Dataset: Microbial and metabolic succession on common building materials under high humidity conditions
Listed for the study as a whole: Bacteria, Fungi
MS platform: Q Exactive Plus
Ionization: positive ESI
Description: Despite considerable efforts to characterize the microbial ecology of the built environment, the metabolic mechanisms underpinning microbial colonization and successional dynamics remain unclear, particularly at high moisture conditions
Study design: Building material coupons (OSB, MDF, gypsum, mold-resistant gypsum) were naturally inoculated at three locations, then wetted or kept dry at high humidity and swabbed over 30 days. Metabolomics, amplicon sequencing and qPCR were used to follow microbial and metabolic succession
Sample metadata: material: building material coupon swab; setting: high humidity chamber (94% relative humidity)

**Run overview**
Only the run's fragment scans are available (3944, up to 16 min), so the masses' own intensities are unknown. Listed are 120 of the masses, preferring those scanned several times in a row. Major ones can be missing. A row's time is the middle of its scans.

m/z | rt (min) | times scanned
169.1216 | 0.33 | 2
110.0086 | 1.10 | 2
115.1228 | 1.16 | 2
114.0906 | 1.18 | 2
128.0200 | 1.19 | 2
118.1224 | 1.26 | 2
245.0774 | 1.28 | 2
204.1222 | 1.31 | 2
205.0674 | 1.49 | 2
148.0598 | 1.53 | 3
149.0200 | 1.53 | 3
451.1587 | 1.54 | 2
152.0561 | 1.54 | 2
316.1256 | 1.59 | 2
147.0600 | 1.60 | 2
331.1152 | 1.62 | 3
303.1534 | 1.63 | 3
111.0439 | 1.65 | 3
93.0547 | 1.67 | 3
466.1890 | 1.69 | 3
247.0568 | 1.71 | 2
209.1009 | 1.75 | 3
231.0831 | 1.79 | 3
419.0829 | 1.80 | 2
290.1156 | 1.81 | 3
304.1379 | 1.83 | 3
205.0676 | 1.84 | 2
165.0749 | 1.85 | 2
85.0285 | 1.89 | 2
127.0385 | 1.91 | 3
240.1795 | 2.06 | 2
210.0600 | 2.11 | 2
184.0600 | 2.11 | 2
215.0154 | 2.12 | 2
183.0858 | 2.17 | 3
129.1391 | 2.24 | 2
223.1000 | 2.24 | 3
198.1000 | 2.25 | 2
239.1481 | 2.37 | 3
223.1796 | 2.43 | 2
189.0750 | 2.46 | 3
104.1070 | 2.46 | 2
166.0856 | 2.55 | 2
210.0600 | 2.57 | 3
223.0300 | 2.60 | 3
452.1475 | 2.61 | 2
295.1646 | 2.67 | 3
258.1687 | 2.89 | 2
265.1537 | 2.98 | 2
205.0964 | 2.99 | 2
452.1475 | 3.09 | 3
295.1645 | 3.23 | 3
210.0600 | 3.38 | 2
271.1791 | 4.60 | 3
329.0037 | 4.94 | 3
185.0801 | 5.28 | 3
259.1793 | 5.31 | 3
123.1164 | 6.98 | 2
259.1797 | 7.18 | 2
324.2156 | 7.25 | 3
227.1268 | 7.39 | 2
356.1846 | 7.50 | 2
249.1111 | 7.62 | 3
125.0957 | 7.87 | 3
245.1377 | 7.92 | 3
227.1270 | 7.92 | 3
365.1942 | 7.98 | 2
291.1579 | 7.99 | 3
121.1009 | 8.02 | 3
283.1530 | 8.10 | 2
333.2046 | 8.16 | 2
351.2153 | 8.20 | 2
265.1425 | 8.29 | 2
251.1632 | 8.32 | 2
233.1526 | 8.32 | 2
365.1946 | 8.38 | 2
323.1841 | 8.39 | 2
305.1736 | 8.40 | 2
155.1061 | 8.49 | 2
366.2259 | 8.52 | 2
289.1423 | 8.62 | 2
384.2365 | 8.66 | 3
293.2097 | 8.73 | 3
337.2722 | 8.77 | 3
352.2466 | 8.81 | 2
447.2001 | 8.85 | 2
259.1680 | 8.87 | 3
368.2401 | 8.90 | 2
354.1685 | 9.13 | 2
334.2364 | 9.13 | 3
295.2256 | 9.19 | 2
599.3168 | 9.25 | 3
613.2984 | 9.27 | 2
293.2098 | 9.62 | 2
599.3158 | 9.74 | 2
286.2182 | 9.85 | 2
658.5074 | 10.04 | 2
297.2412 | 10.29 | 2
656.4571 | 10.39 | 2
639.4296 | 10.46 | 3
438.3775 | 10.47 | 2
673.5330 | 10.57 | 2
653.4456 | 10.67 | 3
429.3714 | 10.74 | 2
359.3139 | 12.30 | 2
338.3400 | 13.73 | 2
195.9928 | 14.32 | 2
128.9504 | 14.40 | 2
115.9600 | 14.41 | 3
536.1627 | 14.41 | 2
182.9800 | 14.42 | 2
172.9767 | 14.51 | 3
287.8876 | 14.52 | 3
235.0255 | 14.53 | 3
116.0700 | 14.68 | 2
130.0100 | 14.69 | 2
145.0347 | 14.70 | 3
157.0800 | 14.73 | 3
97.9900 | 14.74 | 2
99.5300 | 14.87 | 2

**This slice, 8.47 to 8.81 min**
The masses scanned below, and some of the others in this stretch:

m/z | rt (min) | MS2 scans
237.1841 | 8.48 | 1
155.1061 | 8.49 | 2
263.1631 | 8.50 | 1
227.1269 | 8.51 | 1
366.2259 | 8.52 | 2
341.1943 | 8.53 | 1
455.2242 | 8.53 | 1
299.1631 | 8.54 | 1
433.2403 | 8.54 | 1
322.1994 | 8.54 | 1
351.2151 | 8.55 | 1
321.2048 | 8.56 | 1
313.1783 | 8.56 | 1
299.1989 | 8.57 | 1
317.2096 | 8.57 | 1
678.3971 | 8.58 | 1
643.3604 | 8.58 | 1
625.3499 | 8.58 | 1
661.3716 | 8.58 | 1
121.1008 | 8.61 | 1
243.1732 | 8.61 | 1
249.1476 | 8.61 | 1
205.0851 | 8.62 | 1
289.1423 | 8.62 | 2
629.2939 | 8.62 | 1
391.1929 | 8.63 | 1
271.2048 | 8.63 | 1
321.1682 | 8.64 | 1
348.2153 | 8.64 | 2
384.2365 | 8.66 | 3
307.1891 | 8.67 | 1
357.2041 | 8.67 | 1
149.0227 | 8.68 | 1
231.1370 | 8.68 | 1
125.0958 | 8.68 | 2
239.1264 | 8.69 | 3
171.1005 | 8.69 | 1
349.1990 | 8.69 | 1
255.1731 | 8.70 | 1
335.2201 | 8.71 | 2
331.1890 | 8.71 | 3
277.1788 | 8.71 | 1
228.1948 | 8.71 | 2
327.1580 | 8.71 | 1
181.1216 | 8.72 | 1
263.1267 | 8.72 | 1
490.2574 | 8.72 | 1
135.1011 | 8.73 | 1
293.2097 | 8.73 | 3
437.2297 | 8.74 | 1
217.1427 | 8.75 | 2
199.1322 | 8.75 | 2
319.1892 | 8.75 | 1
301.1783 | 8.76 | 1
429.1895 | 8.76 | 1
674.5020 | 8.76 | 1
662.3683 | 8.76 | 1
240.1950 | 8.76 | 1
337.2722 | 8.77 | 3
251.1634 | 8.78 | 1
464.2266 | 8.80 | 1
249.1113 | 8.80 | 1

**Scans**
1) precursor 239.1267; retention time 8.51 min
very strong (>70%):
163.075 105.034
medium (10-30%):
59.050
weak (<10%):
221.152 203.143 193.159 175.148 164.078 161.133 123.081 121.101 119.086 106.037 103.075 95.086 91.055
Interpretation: Ion C13H19O4+, likely [M+H]+ of C13H18O4; structure open.
Annotated peaks: 59.050 = C3H7O+ (loss of C10H12O3); 91.055 = C7H7+ (loss of C6H12O4); 95.086 = C7H11+ (loss of C6H8O4); 103.075 = C5H11O2+ (loss of C8H8O2); 105.034 = C7H5O+ (loss of C6H14O3); 119.086 = C9H11+ (loss of C4H8O4); 121.101 = C9H13+ (loss of C4H6O4); 123.081 = C8H11O+ (loss of C5H8O3); 161.133 = C12H17+ (loss of CH2O4); 163.075 = C10H11O2+ (loss of C3H8O2)
Candidates for C13H18O4 [M+H]+, with the chance of each: 2-[2-(2-methoxyethoxy)ethoxy]-1-phenylethanone, COCCOCCOCC(=O)c1ccccc1, p=14%; 1-(2-hydroxypropoxy)propan-2-yl benzoate, CC(O)COCC(C)OC(=O)c1ccccc1, p=9%; not listed, p=77%

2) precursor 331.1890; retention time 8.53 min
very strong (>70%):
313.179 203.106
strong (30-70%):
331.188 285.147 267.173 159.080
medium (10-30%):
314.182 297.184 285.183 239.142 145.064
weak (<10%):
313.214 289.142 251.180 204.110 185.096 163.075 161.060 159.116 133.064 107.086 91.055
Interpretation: Composition C20H27O4+; not identified further. Likely class: Prenol lipids.
Annotated peaks: 91.055 = C7H7+; 107.086 = C8H11+; 133.064 = C9H9O+ (loss of C11H18O3); 145.064 = C10H9O+ (loss of C10H18O3); 159.080 = C11H11O+ (loss of C9H16O3); 159.116 = C12H15+ (loss of C8H12O4); 161.060 = C10H9O2+ (loss of C10H18O2); 163.075 = C10H11O2+ (loss of C10H16O2); 185.096 = C13H13O+ (loss of C7H14O3); 203.106 = C13H15O2+ (loss of C7H12O2); 239.142 = C17H19O+ (loss of C3H8O3); 251.180 = C19H23+ (loss of CH4O4); 267.173 = C19H23O+ (loss of CH2O2 + H2O); 285.147 = C18H21O3+ (loss of C2H6O); 285.183 = C19H25O2+ (loss of CH2O2); 289.142 = C17H21O4+ (loss of C3H6); 313.179 = C20H25O3+ (loss of H2O); 331.188 = C20H27O4+ precursor

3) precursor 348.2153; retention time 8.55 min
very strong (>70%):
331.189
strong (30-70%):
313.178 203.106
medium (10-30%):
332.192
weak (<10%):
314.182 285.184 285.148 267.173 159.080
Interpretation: Ion C20H30NO4+, likely [M+NH4]+ of C20H26O4; structure open. Likely class: Prenol lipids.
Annotated peaks: 159.080 = C11H11O+ (loss of C9H19NO3); 203.106 = C13H15O2+ (loss of C7H15NO2); 267.173 = C19H23O+; 285.148 = C18H21O3+; 285.184 = C19H25O2+ (loss of CH5NO2); 313.178 = C20H25O3+ (loss of H2O + NH3); 331.189 = C20H27O4+ (loss of NH3)
Candidates for C20H26O4 [M+NH4]+, with the chance of each: 15-Hydroxy-7-oxodehydroabietic acid, CC(C)(O)c1ccc2c(c1)C(=O)CC1C(C)(C(=O)O)CCCC21C, p=17%; not listed, p=83%

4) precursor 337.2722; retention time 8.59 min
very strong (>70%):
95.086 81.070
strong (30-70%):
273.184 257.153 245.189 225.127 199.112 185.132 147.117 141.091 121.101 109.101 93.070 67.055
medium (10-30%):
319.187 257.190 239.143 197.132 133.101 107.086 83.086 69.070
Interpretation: Composition C21H37O3+; not identified further.
Annotated peaks: 67.055 = C5H7+; 69.070 = C5H9+; 81.070 = C6H9+; 83.086 = C6H11+; 93.070 = C7H9+; 95.086 = C7H11+; 107.086 = C8H11+; 109.101 = C8H13+; 121.101 = C9H13+; 133.101 = C10H13+; 141.091 = C8H13O2+ (loss of C13H24O); 147.117 = C11H15+ (loss of C10H22O3); 185.132 = C14H17+; 257.190 = C18H25O+
Candidates for C21H36O3 [M+H]+, with the chance of each: Pregnanetriol, CC(O)C1(O)CCC2C3CCC4CC(O)CCC4(C)C3CCC21C, p=26%; not listed, p=74%

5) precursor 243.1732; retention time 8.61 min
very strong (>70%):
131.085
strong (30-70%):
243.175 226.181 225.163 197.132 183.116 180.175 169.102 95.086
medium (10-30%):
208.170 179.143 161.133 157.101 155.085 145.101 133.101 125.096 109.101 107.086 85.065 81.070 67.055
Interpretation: Composition C17H23O+; not identified further.
Annotated peaks: 67.055 = C5H7+ (loss of C12H16O); 81.070 = C6H9+ (loss of C11H14O); 85.065 = C5H9O+ (loss of C12H14); 95.086 = C7H11+ (loss of C10H12O); 107.086 = C8H11+ (loss of C9H12O); 109.101 = C8H13+ (loss of C9H10O); 125.096 = C8H13O+ (loss of C9H10); 131.085 = C10H11+ (loss of C7H12O); 133.101 = C10H13+ (loss of C7H10O); 145.101 = C11H13+ (loss of C6H10O); 155.085 = C12H11+ (loss of C5H12O); 157.101 = C12H13+ (loss of C5H10O); 161.133 = C12H17+ (loss of C5H6O); 169.102 = C13H13+ (loss of C4H10O); 179.143 = C12H19O+ (loss of C5H4); 183.116 = C14H15+ (loss of C3H8O); 197.132 = C15H17+ (loss of C2H6O); 225.163 = C17H21+ (loss of H2O); 243.175 = C17H23O+ precursor

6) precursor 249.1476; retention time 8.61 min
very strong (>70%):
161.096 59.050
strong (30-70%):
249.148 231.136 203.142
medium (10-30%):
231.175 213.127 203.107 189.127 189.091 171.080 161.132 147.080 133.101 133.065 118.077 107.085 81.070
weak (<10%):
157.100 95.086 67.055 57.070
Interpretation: Composition C15H21O3+; not identified further.
Annotated peaks: 57.070 = C4H9+ (loss of C11H12O3); 59.050 = C3H7O+ (loss of C12H14O2); 67.055 = C5H7+ (loss of C10H14O3); 81.070 = C6H9+ (loss of C9H12O3); 95.086 = C7H11+ (loss of C8H10O3); 107.085 = C8H11+ (loss of C7H10O3); 118.077 = C9H10+•; 133.065 = C9H9O+ (loss of C6H12O2); 133.101 = C10H13+ (loss of C5H8O3); 147.080 = C10H11O+ (loss of C5H10O2); 157.100 = C12H13+ (loss of C3H8O3); 161.096 = C11H13O+ (loss of C4H8O2); 161.132 = C12H17+ (loss of C3H4O3); 171.080 = C12H11O+; 189.091 = C12H13O2+ (loss of C3H8O); 189.127 = C13H17O+ (loss of C2H4O2); 203.107 = C13H15O2+ (loss of C2H6O); 203.142 = C14H19O+ (loss of CH2O2); 213.127 = C15H17O+ (loss of 2 H2O); 231.136 = C15H19O2+ (loss of H2O); 249.148 = C15H21O3+ precursor

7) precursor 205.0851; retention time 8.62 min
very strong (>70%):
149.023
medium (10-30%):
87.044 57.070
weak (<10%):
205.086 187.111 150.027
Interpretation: Composition C12H13O3+; not identified further.
Annotated peaks: 57.070 = C4H9+ (loss of C8H4O3); 87.044 = C4H7O2+ (loss of C8H6O); 149.023 = C8H5O3+ (loss of C4H8); 205.086 = C12H13O3+ precursor

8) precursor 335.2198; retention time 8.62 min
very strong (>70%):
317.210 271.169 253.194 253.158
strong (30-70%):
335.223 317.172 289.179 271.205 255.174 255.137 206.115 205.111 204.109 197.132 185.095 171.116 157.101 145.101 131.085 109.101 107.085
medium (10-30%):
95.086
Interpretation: Composition C20H31O4+; not identified further.
Annotated peaks: 95.086 = C7H11+; 107.085 = C8H11+; 109.101 = C8H13+; 131.085 = C10H11+; 145.101 = C11H13+ (loss of C9H18O4); 157.101 = C12H13+ (loss of C8H18O4); 171.116 = C13H15+ (loss of C7H16O4); 253.158 = C18H21O+; 253.194 = C19H25+; 255.137 = C17H19O2+; 255.174 = C18H23O+; 271.169 = C18H23O2+; 271.205 = C19H27O+ (loss of CH2O2 + H2O); 289.179 = C18H25O3+ (loss of C2H6O); 317.210 = C20H29O3+ (loss of H2O); 335.223 = C20H31O4+ precursor

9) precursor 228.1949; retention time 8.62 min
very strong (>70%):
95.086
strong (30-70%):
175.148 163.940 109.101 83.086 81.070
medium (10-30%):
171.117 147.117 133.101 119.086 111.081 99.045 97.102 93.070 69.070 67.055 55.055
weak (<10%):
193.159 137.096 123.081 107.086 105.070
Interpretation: Composition C13H26NO2+; not identified further. Likely class: Fatty Acyls.
Annotated peaks: 55.055 = C4H7+ (loss of C9H19NO2); 67.055 = C5H7+ (loss of C8H19NO2); 69.070 = C5H9+ (loss of C8H17NO2); 81.070 = C6H9+ (loss of C7H17NO2); 83.086 = C6H11+ (loss of C7H15NO2); 93.070 = C7H9+; 95.086 = C7H11+ (loss of C6H15NO2); 97.102 = C7H13+ (loss of C6H13NO2); 99.045 = C5H7O2+ (loss of C8H19N); 105.070 = C8H9+; 107.086 = C8H11+; 109.101 = C8H13+ (loss of C5H13NO2); 111.081 = C7H11O+ (loss of C6H15NO); 119.086 = C9H11+; 123.081 = C8H11O+; 133.101 = C10H13+; 147.117 = C11H15+; 175.148 = C13H19+ (loss of 2 H2O + NH3); 193.159 = C13H21O+ (loss of H2O + NH3)

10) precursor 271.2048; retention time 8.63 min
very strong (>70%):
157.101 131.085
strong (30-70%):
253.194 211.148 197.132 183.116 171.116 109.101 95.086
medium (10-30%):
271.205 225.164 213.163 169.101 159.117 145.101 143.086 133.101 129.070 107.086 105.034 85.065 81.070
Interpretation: Composition C19H27O+; not identified further. Likely class: Prenol lipids.
Annotated peaks: 81.070 = C6H9+ (loss of C13H18O); 85.065 = C5H9O+ (loss of C14H18); 95.086 = C7H11+ (loss of C12H16O); 105.034 = C7H5O+ (loss of C12H22); 107.086 = C8H11+ (loss of C11H16O); 109.101 = C8H13+ (loss of C11H14O); 129.070 = C10H9+ (loss of C9H18O); 131.085 = C10H11+ (loss of C9H16O); 133.101 = C10H13+ (loss of C9H14O); 143.086 = C11H11+ (loss of C8H16O); 145.101 = C11H13+ (loss of C8H14O); 157.101 = C12H13+ (loss of C7H14O); 159.117 = C12H15+ (loss of C7H12O); 169.101 = C13H13+ (loss of C6H14O); 171.116 = C13H15+ (loss of C6H12O); 183.116 = C14H15+ (loss of C5H12O); 197.132 = C15H17+ (loss of C4H10O); 211.148 = C16H19+ (loss of C3H8O); 213.163 = C16H21+ (loss of C3H6O); 225.164 = C17H21+ (loss of C2H6O); 253.194 = C19H25+ (loss of H2O); 271.205 = C19H27O+ precursor

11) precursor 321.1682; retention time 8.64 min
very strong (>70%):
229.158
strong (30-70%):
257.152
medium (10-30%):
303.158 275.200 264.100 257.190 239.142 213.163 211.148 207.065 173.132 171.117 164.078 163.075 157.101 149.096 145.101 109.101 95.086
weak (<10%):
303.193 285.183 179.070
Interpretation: Ion C18H25O5+, likely [M+H]+ of C18H24O5; structure open.
Annotated peaks: 95.086 = C7H11+; 109.101 = C8H13+; 145.101 = C11H13+ (loss of C7H12O5); 149.096 = C10H13O+ (loss of C8H12O4); 157.101 = C12H13+ (loss of C6H12O5); 163.075 = C10H11O2+ (loss of C8H14O3); 171.117 = C13H15+ (loss of C5H10O5); 173.132 = C13H17+ (loss of C5H8O5); 179.070 = C10H11O3+ (loss of C8H14O2); 207.065 = C11H11O4+ (loss of C7H14O); 211.148 = C16H19+ (loss of C2H6O5); 213.163 = C16H21+ (loss of C2H4O5); 229.158 = C16H21O+ (loss of C2H4O4); 239.142 = C17H19O+; 257.152 = C17H21O2+ (loss of CH2O2 + H2O); 303.158 = C18H23O4+ (loss of H2O)

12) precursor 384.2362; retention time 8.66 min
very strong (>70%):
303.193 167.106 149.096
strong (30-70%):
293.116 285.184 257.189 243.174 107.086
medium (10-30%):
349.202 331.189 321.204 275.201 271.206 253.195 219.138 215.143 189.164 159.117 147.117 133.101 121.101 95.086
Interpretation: Ion C20H34NO6+, likely [M+NH4]+ of C20H30O6; structure open. Likely class: Prenol lipids.
Annotated peaks: 95.086 = C7H11+; 107.086 = C8H11+; 121.101 = C9H13+; 133.101 = C10H13+; 147.117 = C11H15+; 149.096 = C10H13O+; 159.117 = C12H15+; 167.106 = C10H15O2+; 189.164 = C14H21+ (loss of C6H13NO6); 219.138 = C14H19O2+ (loss of C6H15NO4); 243.174 = C17H23O+; 253.195 = C19H25+; 257.189 = C18H25O+; 271.206 = C19H27O+; 275.201 = C18H27O2+ (loss of C2H7NO4); 285.184 = C19H25O2+; 303.193 = C19H27O3+; 321.204 = C19H29O4+ (loss of CH5NO2); 331.189 = C20H27O4+ (loss of 2 H2O + NH3); 349.202 = C20H29O5+ (loss of H2O + NH3)

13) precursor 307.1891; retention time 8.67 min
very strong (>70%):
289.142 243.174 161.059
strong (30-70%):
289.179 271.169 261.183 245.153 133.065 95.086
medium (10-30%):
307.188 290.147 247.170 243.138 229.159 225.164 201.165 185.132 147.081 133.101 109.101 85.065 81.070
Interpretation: Composition C18H27O4+; not identified further.
Annotated peaks: 81.070 = C6H9+; 85.065 = C5H9O+; 95.086 = C7H11+; 109.101 = C8H13+ (loss of C10H14O4); 133.065 = C9H9O+ (loss of C9H18O3); 133.101 = C10H13+ (loss of C8H14O4); 147.081 = C10H11O+ (loss of C8H16O3); 161.059 = C10H9O2+ (loss of C8H18O2); 185.132 = C14H17+ (loss of C4H10O4); 225.164 = C17H21+; 229.159 = C16H21O+ (loss of C2H6O3); 243.138 = C16H19O2+; 243.174 = C17H23O+ (loss of CH2O2 + H2O); 245.153 = C16H21O2+ (loss of C2H6O2); 247.170 = C16H23O2+ (loss of C2H4O2); 261.183 = C17H25O2+ (loss of CH2O2); 271.169 = C18H23O2+ (loss of 2 H2O); 289.179 = C18H25O3+ (loss of H2O); 307.188 = C18H27O4+ precursor

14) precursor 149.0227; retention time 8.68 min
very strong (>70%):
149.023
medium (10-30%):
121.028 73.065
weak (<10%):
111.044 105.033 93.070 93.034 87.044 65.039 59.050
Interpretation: Composition C8H5O3+; not identified further.
Annotated peaks: 65.039 = C5H5+ (loss of C3O3); 93.034 = C6H5O+ (loss of C2O2); 105.033 = C7H5O+ (loss of CO2); 121.028 = C7H5O2+ (loss of CO); 149.023 = C8H5O3+ precursor

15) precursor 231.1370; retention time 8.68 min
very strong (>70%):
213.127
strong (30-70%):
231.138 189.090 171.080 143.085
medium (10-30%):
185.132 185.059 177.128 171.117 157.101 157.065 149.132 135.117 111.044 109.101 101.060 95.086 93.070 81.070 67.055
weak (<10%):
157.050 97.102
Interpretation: Composition C15H19O2+; not identified further.
Annotated peaks: 67.055 = C5H7+ (loss of C10H12O2); 81.070 = C6H9+ (loss of C9H10O2); 93.070 = C7H9+ (loss of C8H10O2); 95.086 = C7H11+ (loss of C8H8O2); 97.102 = C7H13+ (loss of C8H6O2); 101.060 = C5H9O2+ (loss of C10H10); 109.101 = C8H13+ (loss of C7H6O2); 111.044 = C6H7O2+ (loss of C9H12); 135.117 = C10H15+ (loss of C5H4O2); 143.085 = C11H11+ (loss of C4H8O2); 149.132 = C11H17+ (loss of C4H2O2); 157.065 = C11H9O+ (loss of C4H10O); 157.101 = C12H13+ (loss of C3H6O2); 171.080 = C12H11O+ (loss of C3H8O); 171.117 = C13H15+ (loss of C2H4O2); 177.128 = C12H17O+ (loss of C3H2O); 185.132 = C14H17+ (loss of CH2O2); 189.090 = C12H13O2+ (loss of C3H6); 213.127 = C15H17O+ (loss of H2O); 231.138 = C15H19O2+ precursor

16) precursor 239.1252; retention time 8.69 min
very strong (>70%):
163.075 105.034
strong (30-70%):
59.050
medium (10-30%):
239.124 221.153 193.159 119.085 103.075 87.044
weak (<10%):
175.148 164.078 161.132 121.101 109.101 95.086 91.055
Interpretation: Ion C13H19O4+, likely [M+H]+ of C13H18O4; structure open.
Annotated peaks: 59.050 = C3H7O+ (loss of C10H12O3); 87.044 = C4H7O2+ (loss of C9H12O2); 91.055 = C7H7+ (loss of C6H12O4); 95.086 = C7H11+ (loss of C6H8O4); 103.075 = C5H11O2+ (loss of C8H8O2); 105.034 = C7H5O+ (loss of C6H14O3); 109.101 = C8H13+ (loss of C5H6O4); 119.085 = C9H11+ (loss of C4H8O4); 121.101 = C9H13+ (loss of C4H6O4); 161.132 = C12H17+ (loss of CH2O4); 163.075 = C10H11O2+ (loss of C3H8O2)
Candidates for C13H18O4 [M+H]+, with the chance of each: 2-[2-(2-methoxyethoxy)ethoxy]-1-phenylethanone, COCCOCCOCC(=O)c1ccccc1, p=14%; 1-(2-hydroxypropoxy)propan-2-yl benzoate, CC(O)COCC(C)OC(=O)c1ccccc1, p=9%; not listed, p=77%

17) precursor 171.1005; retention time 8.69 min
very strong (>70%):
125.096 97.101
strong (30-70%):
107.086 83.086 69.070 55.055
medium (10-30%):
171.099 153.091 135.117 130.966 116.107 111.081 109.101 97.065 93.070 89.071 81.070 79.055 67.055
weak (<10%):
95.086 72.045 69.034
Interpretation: Composition C9H15O3+; not identified further. Likely class: Lactones.
Annotated peaks: 55.055 = C4H7+ (loss of C5H8O3); 67.055 = C5H7+ (loss of C4H8O3); 69.034 = C4H5O+ (loss of C5H10O2); 69.070 = C5H9+ (loss of C4H6O3); 79.055 = C6H7+ (loss of C3H8O3); 81.070 = C6H9+ (loss of C3H6O3); 83.086 = C6H11+ (loss of C3H4O3); 93.070 = C7H9+ (loss of C2H6O3); 95.086 = C7H11+ (loss of C2H4O3); 97.065 = C6H9O+ (loss of C3H6O2); 97.101 = C7H13+ (loss of C2H2O3); 107.086 = C8H11+ (loss of CH2O2 + H2O); 109.101 = C8H13+ (loss of CH2O3); 111.081 = C7H11O+ (loss of C2H4O2); 125.096 = C8H13O+ (loss of CH2O2); 153.091 = C9H13O2+ (loss of H2O); 171.099 = C9H15O3+ precursor

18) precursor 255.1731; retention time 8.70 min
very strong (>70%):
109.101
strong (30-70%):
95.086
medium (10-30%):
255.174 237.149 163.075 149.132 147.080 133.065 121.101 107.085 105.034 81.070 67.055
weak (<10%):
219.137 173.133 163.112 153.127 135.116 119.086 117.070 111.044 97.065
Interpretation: Composition C18H23O+; not identified further.
Annotated peaks: 67.055 = C5H7+ (loss of C13H16O); 81.070 = C6H9+ (loss of C12H14O); 95.086 = C7H11+ (loss of C11H12O); 97.065 = C6H9O+ (loss of C12H14); 105.034 = C7H5O+ (loss of C11H18); 107.085 = C8H11+ (loss of C10H12O); 109.101 = C8H13+ (loss of C10H10O); 117.070 = C9H9+ (loss of C9H14O); 119.086 = C9H11+ (loss of C9H12O); 121.101 = C9H13+ (loss of C9H10O); 133.065 = C9H9O+ (loss of C9H14); 135.116 = C10H15+ (loss of C8H8O); 147.080 = C10H11O+ (loss of C8H12); 149.132 = C11H17+ (loss of C7H6O); 153.127 = C10H17O+ (loss of C8H6); 163.112 = C11H15O+ (loss of C7H8); 173.133 = C13H17+ (loss of C5H6O); 255.174 = C18H23O+ precursor

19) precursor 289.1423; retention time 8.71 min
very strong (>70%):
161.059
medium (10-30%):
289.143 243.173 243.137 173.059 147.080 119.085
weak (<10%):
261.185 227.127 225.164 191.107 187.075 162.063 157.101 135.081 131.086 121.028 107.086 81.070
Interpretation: Composition C17H21O4+; not identified further.
Annotated peaks: 81.070 = C6H9+; 107.086 = C8H11+ (loss of C9H10O4); 119.085 = C9H11+ (loss of C8H10O4); 121.028 = C7H5O2+ (loss of C10H16O2); 131.086 = C10H11+ (loss of C7H10O4); 135.081 = C9H11O+ (loss of C8H10O3); 147.080 = C10H11O+ (loss of C7H10O3); 157.101 = C12H13+ (loss of C5H8O4); 161.059 = C10H9O2+ (loss of C7H12O2); 173.059 = C11H9O2+ (loss of C6H12O2); 187.075 = C12H11O2+ (loss of C5H10O2); 191.107 = C12H15O2+ (loss of C5H6O2); 243.137 = C16H19O2+ (loss of CH2O2); 289.143 = C17H21O4+ precursor

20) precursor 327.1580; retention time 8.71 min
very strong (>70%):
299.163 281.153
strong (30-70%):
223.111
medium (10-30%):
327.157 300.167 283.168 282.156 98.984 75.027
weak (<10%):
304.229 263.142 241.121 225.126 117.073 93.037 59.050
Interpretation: Composition C20H23O4+; not identified further.
Annotated peaks: 59.050 = C3H7O+; 223.111 = C16H15O+ (loss of C4H8O3); 225.126 = C16H17O+ (loss of C4H6O3); 241.121 = C16H17O2+ (loss of C4H6O2); 263.142 = C19H19O+ (loss of CH2O2 + H2O); 281.153 = C19H21O2+ (loss of CH2O2); 283.168 = C19H23O2+ (loss of CO2); 299.163 = C19H23O3+ (loss of CO); 327.157 = C20H23O4+ precursor

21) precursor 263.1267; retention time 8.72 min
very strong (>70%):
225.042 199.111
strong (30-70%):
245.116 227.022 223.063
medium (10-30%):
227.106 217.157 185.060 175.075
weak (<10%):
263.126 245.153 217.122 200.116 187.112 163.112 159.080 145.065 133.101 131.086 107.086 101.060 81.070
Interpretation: Ion C15H19O4+, likely [M+H]+ of C15H18O4; structure open.
Annotated peaks: 81.070 = C6H9+ (loss of C9H10O4); 101.060 = C5H9O2+ (loss of C10H10O2); 107.086 = C8H11+ (loss of C7H8O4); 131.086 = C10H11+ (loss of C5H8O4); 133.101 = C10H13+ (loss of C5H6O4); 145.065 = C10H9O+ (loss of C5H10O3); 159.080 = C11H11O+ (loss of C4H8O3); 163.112 = C11H15O+ (loss of C4H4O3); 175.075 = C11H11O2+ (loss of C4H8O2); 185.060 = C12H9O2+; 187.112 = C13H15O+ (loss of C2H4O3); 199.111 = C14H15O+ (loss of CH2O2 + H2O); 217.122 = C14H17O2+ (loss of CH2O2); 227.106 = C15H15O2+ (loss of 2 H2O); 245.116 = C15H17O3+ (loss of H2O); 263.126 = C15H19O4+ precursor

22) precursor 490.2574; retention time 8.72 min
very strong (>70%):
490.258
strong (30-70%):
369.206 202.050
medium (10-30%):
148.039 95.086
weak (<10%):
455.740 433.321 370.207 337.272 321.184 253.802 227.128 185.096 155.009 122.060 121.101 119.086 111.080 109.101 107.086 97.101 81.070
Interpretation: Best ion formula, uncertain: C30H36NO5+.
Annotated peaks: 81.070 = C6H9+; 95.086 = C7H11+; 97.101 = C7H13+; 107.086 = C8H11+; 109.101 = C8H13+; 111.080 = C7H11O+; 119.086 = C9H11+; 121.101 = C9H13+; 122.060 = C7H8NO+; 148.039 = C8H6NO2+; 185.096 = C13H13O+; 202.050 = C11H8NO3+; 227.128 = C12H19O4+; 321.184 = C22H25O2+ (loss of C8H11NO3); 369.206 = C23H29O4+ (loss of C7H7NO); 490.258 = C30H36NO5+ precursor

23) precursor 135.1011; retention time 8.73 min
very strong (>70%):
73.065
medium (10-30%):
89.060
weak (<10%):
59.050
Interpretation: Composition C6H15O3+; not identified further.
Annotated peaks: 59.050 = C3H7O+ (loss of C3H8O2); 73.065 = C4H9O+ (loss of C2H6O2); 89.060 = C4H9O2+ (loss of C2H6O)

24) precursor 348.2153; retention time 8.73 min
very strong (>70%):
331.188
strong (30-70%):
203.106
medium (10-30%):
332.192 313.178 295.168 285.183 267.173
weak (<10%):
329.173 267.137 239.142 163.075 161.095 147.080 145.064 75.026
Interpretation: Ion C20H30NO4+, likely [M+NH4]+ of C20H26O4; structure open. Likely class: Prenol lipids.
Annotated peaks: 145.064 = C10H9O+; 147.080 = C10H11O+; 161.095 = C11H13O+ (loss of C9H17NO3); 163.075 = C10H11O2+ (loss of C10H19NO2); 203.106 = C13H15O2+ (loss of C7H15NO2); 239.142 = C17H19O+; 267.137 = C18H19O2+; 267.173 = C19H23O+; 285.183 = C19H25O2+ (loss of CH5NO2); 295.168 = C20H23O2+ (loss of 2 H2O + NH3); 313.178 = C20H25O3+ (loss of H2O + NH3); 331.188 = C20H27O4+ (loss of NH3)
Candidates for C20H26O4 [M+NH4]+, with the chance of each: 15-Hydroxy-7-oxodehydroabietic acid, CC(C)(O)c1ccc2c(c1)C(=O)CC1C(C)(C(=O)O)CCCC21C, p=17%; not listed, p=83%

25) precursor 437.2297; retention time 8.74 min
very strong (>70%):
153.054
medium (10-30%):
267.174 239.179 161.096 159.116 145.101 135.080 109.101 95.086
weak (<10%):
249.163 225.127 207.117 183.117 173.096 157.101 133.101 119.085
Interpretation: Composition C27H33O5+; not identified further.
Annotated peaks: 95.086 = C7H11+; 109.101 = C8H13+; 119.085 = C9H11+; 133.101 = C10H13+; 135.080 = C9H11O+; 145.101 = C11H13+; 153.054 = C8H9O3+; 157.101 = C12H13+; 159.116 = C12H15+; 161.096 = C11H13O+; 173.096 = C12H13O+; 183.117 = C14H15+; 207.117 = C16H15+; 225.127 = C16H17O+; 239.179 = C18H23+ (loss of C9H10O5); 249.163 = C19H21+ (loss of C8H12O5); 267.174 = C19H23O+ (loss of C8H10O4)
Candidates for C27H32O5 [M+H]+, with the chance of each: CC1=CC(=O)CC2OC3C=C(C)C4(Cc5c(c(C)c(C)oc5=O)O4)C4(C)CCC1C2(C)C34, p=13%; Brevione G, CC1=CC(=O)C=CC2(C)C1CCC1(C)C2C(O)C=C(C)C12Cc1c(c(C)c(C)oc1=O)O2, p=7%; not listed, p=80%

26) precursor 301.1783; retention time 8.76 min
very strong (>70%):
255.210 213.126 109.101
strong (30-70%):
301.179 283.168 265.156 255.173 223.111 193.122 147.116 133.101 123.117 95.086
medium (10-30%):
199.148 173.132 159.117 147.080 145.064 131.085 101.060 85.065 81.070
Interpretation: Composition C19H25O3+; not identified further.
Annotated peaks: 81.070 = C6H9+; 85.065 = C5H9O+; 95.086 = C7H11+; 101.060 = C5H9O2+; 109.101 = C8H13+ (loss of C11H12O3); 123.117 = C9H15+ (loss of C10H10O3); 131.085 = C10H11+ (loss of C9H14O3); 133.101 = C10H13+ (loss of C9H12O3); 145.064 = C10H9O+ (loss of C9H16O2); 147.080 = C10H11O+ (loss of C9H14O2); 147.116 = C11H15+ (loss of C8H10O3); 159.117 = C12H15+ (loss of C7H10O3); 173.132 = C13H17+ (loss of C6H8O3); 193.122 = C12H17O2+ (loss of C7H8O); 199.148 = C15H19+ (loss of C4H6O3); 213.126 = C15H17O+ (loss of C4H8O2); 223.111 = C16H15O+; 255.173 = C18H23O+ (loss of CH2O2); 283.168 = C19H23O2+ (loss of H2O); 301.179 = C19H25O3+ precursor

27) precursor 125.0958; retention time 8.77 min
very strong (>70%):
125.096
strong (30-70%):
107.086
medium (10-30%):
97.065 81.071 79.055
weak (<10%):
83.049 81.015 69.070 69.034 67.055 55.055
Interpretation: Composition C8H13O+; not identified further. Possibly formed in the source.
Annotated peaks: 55.055 = C4H7+ (loss of C4H6O); 67.055 = C5H7+ (loss of C3H6O); 69.034 = C4H5O+ (loss of C4H8); 69.070 = C5H9+ (loss of C3H4O); 79.055 = C6H7+ (loss of C2H6O); 81.071 = C6H9+ (loss of C2H4O); 83.049 = C5H7O+ (loss of C3H6); 97.065 = C6H9O+ (loss of C2H4); 107.086 = C8H11+ (loss of H2O); 125.096 = C8H13O+ precursor

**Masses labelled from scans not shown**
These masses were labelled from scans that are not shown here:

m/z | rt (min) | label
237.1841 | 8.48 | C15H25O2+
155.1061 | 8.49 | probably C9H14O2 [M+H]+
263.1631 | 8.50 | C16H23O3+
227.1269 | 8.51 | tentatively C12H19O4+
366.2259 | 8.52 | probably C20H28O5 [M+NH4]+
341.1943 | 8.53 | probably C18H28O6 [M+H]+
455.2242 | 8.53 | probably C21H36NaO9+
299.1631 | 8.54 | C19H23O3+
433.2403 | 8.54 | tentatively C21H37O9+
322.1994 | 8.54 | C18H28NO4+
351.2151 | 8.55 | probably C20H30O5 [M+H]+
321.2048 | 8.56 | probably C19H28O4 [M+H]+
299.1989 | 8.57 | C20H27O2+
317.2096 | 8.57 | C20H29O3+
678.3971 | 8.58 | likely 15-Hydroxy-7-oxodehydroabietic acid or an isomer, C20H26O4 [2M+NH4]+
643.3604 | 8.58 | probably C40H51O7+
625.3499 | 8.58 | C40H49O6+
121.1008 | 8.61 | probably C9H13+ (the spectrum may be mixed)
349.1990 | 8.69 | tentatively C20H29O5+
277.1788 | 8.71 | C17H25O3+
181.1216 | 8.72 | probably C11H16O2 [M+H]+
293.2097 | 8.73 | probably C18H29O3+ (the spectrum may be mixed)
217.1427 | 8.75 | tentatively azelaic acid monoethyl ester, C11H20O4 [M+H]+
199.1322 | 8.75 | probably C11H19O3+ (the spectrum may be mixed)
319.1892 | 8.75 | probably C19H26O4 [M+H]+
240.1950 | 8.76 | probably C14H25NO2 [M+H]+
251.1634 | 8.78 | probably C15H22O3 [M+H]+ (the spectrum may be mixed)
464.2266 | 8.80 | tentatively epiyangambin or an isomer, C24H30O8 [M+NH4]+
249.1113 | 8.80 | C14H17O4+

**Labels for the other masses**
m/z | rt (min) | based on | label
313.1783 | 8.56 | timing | probably [M+H-H2O]+ of the molecule that gives 678.3971 (likely 15-Hydroxy-7-oxodehydroabietic acid or an isomer)
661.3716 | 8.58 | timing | probably [2M+H]+ of the molecule that gives 678.3971 (likely 15-Hydroxy-7-oxodehydroabietic acid or an isomer)
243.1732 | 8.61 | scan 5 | C17H23O+
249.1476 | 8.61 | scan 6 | C15H21O3+
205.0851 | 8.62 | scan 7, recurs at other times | C12H13O3+ (perhaps background, or a peak's tail)
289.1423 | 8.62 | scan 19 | C17H21O4+
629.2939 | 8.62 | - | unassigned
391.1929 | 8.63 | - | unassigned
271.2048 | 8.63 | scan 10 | C19H27O+
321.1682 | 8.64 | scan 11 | probably C18H24O5 [M+H]+
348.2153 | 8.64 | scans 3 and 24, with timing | probably [M+NH4]+ of the molecule that gives 678.3971 (likely 15-Hydroxy-7-oxodehydroabietic acid or an isomer)
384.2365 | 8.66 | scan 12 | probably C20H30O6 [M+NH4]+
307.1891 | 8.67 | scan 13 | C18H27O4+
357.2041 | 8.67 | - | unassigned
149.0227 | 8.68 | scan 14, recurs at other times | C8H5O3+ (perhaps background, or a peak's tail)
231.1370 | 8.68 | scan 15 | C15H19O2+
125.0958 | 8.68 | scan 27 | C8H13O+
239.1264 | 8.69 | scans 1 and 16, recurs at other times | probably C13H18O4 [M+H]+ (perhaps background, or a peak's tail)
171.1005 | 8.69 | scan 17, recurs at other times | C9H15O3+ (perhaps background, or a peak's tail)
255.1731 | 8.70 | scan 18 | C18H23O+
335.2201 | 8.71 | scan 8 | C20H31O4+
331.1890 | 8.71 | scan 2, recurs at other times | C20H27O4+ (perhaps background, or a peak's tail)
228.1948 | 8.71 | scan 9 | C13H26NO2+
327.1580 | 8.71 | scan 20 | C20H23O4+
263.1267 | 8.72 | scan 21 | probably C15H18O4 [M+H]+
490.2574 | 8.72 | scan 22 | tentatively C30H36NO5+
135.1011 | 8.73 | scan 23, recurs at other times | C6H15O3+ (perhaps background, or a peak's tail)
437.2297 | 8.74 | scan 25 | C27H33O5+
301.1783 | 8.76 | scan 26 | C19H25O3+
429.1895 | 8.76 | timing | probably [M+H-H2O]+ of the molecule that gives 464.2266 (tentatively epiyangambin or an isomer)
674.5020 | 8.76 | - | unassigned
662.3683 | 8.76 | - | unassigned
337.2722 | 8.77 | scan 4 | C21H37O3+

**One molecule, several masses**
- At 8.58 min, 4 masses probably come from one molecule, likely 15-Hydroxy-7-oxodehydroabietic acid or an isomer (C20H26O4): 678.3971 [2M+NH4]+, 348.2153 [M+NH4]+, 313.1783 [M+H-H2O]+ and 661.3716 [2M+H]+.
- At 8.80 min, 2 masses probably come from one molecule, tentatively epiyangambin or an isomer (C24H30O8): 464.2266 [M+NH4]+ and 429.1895 [M+H-H2O]+.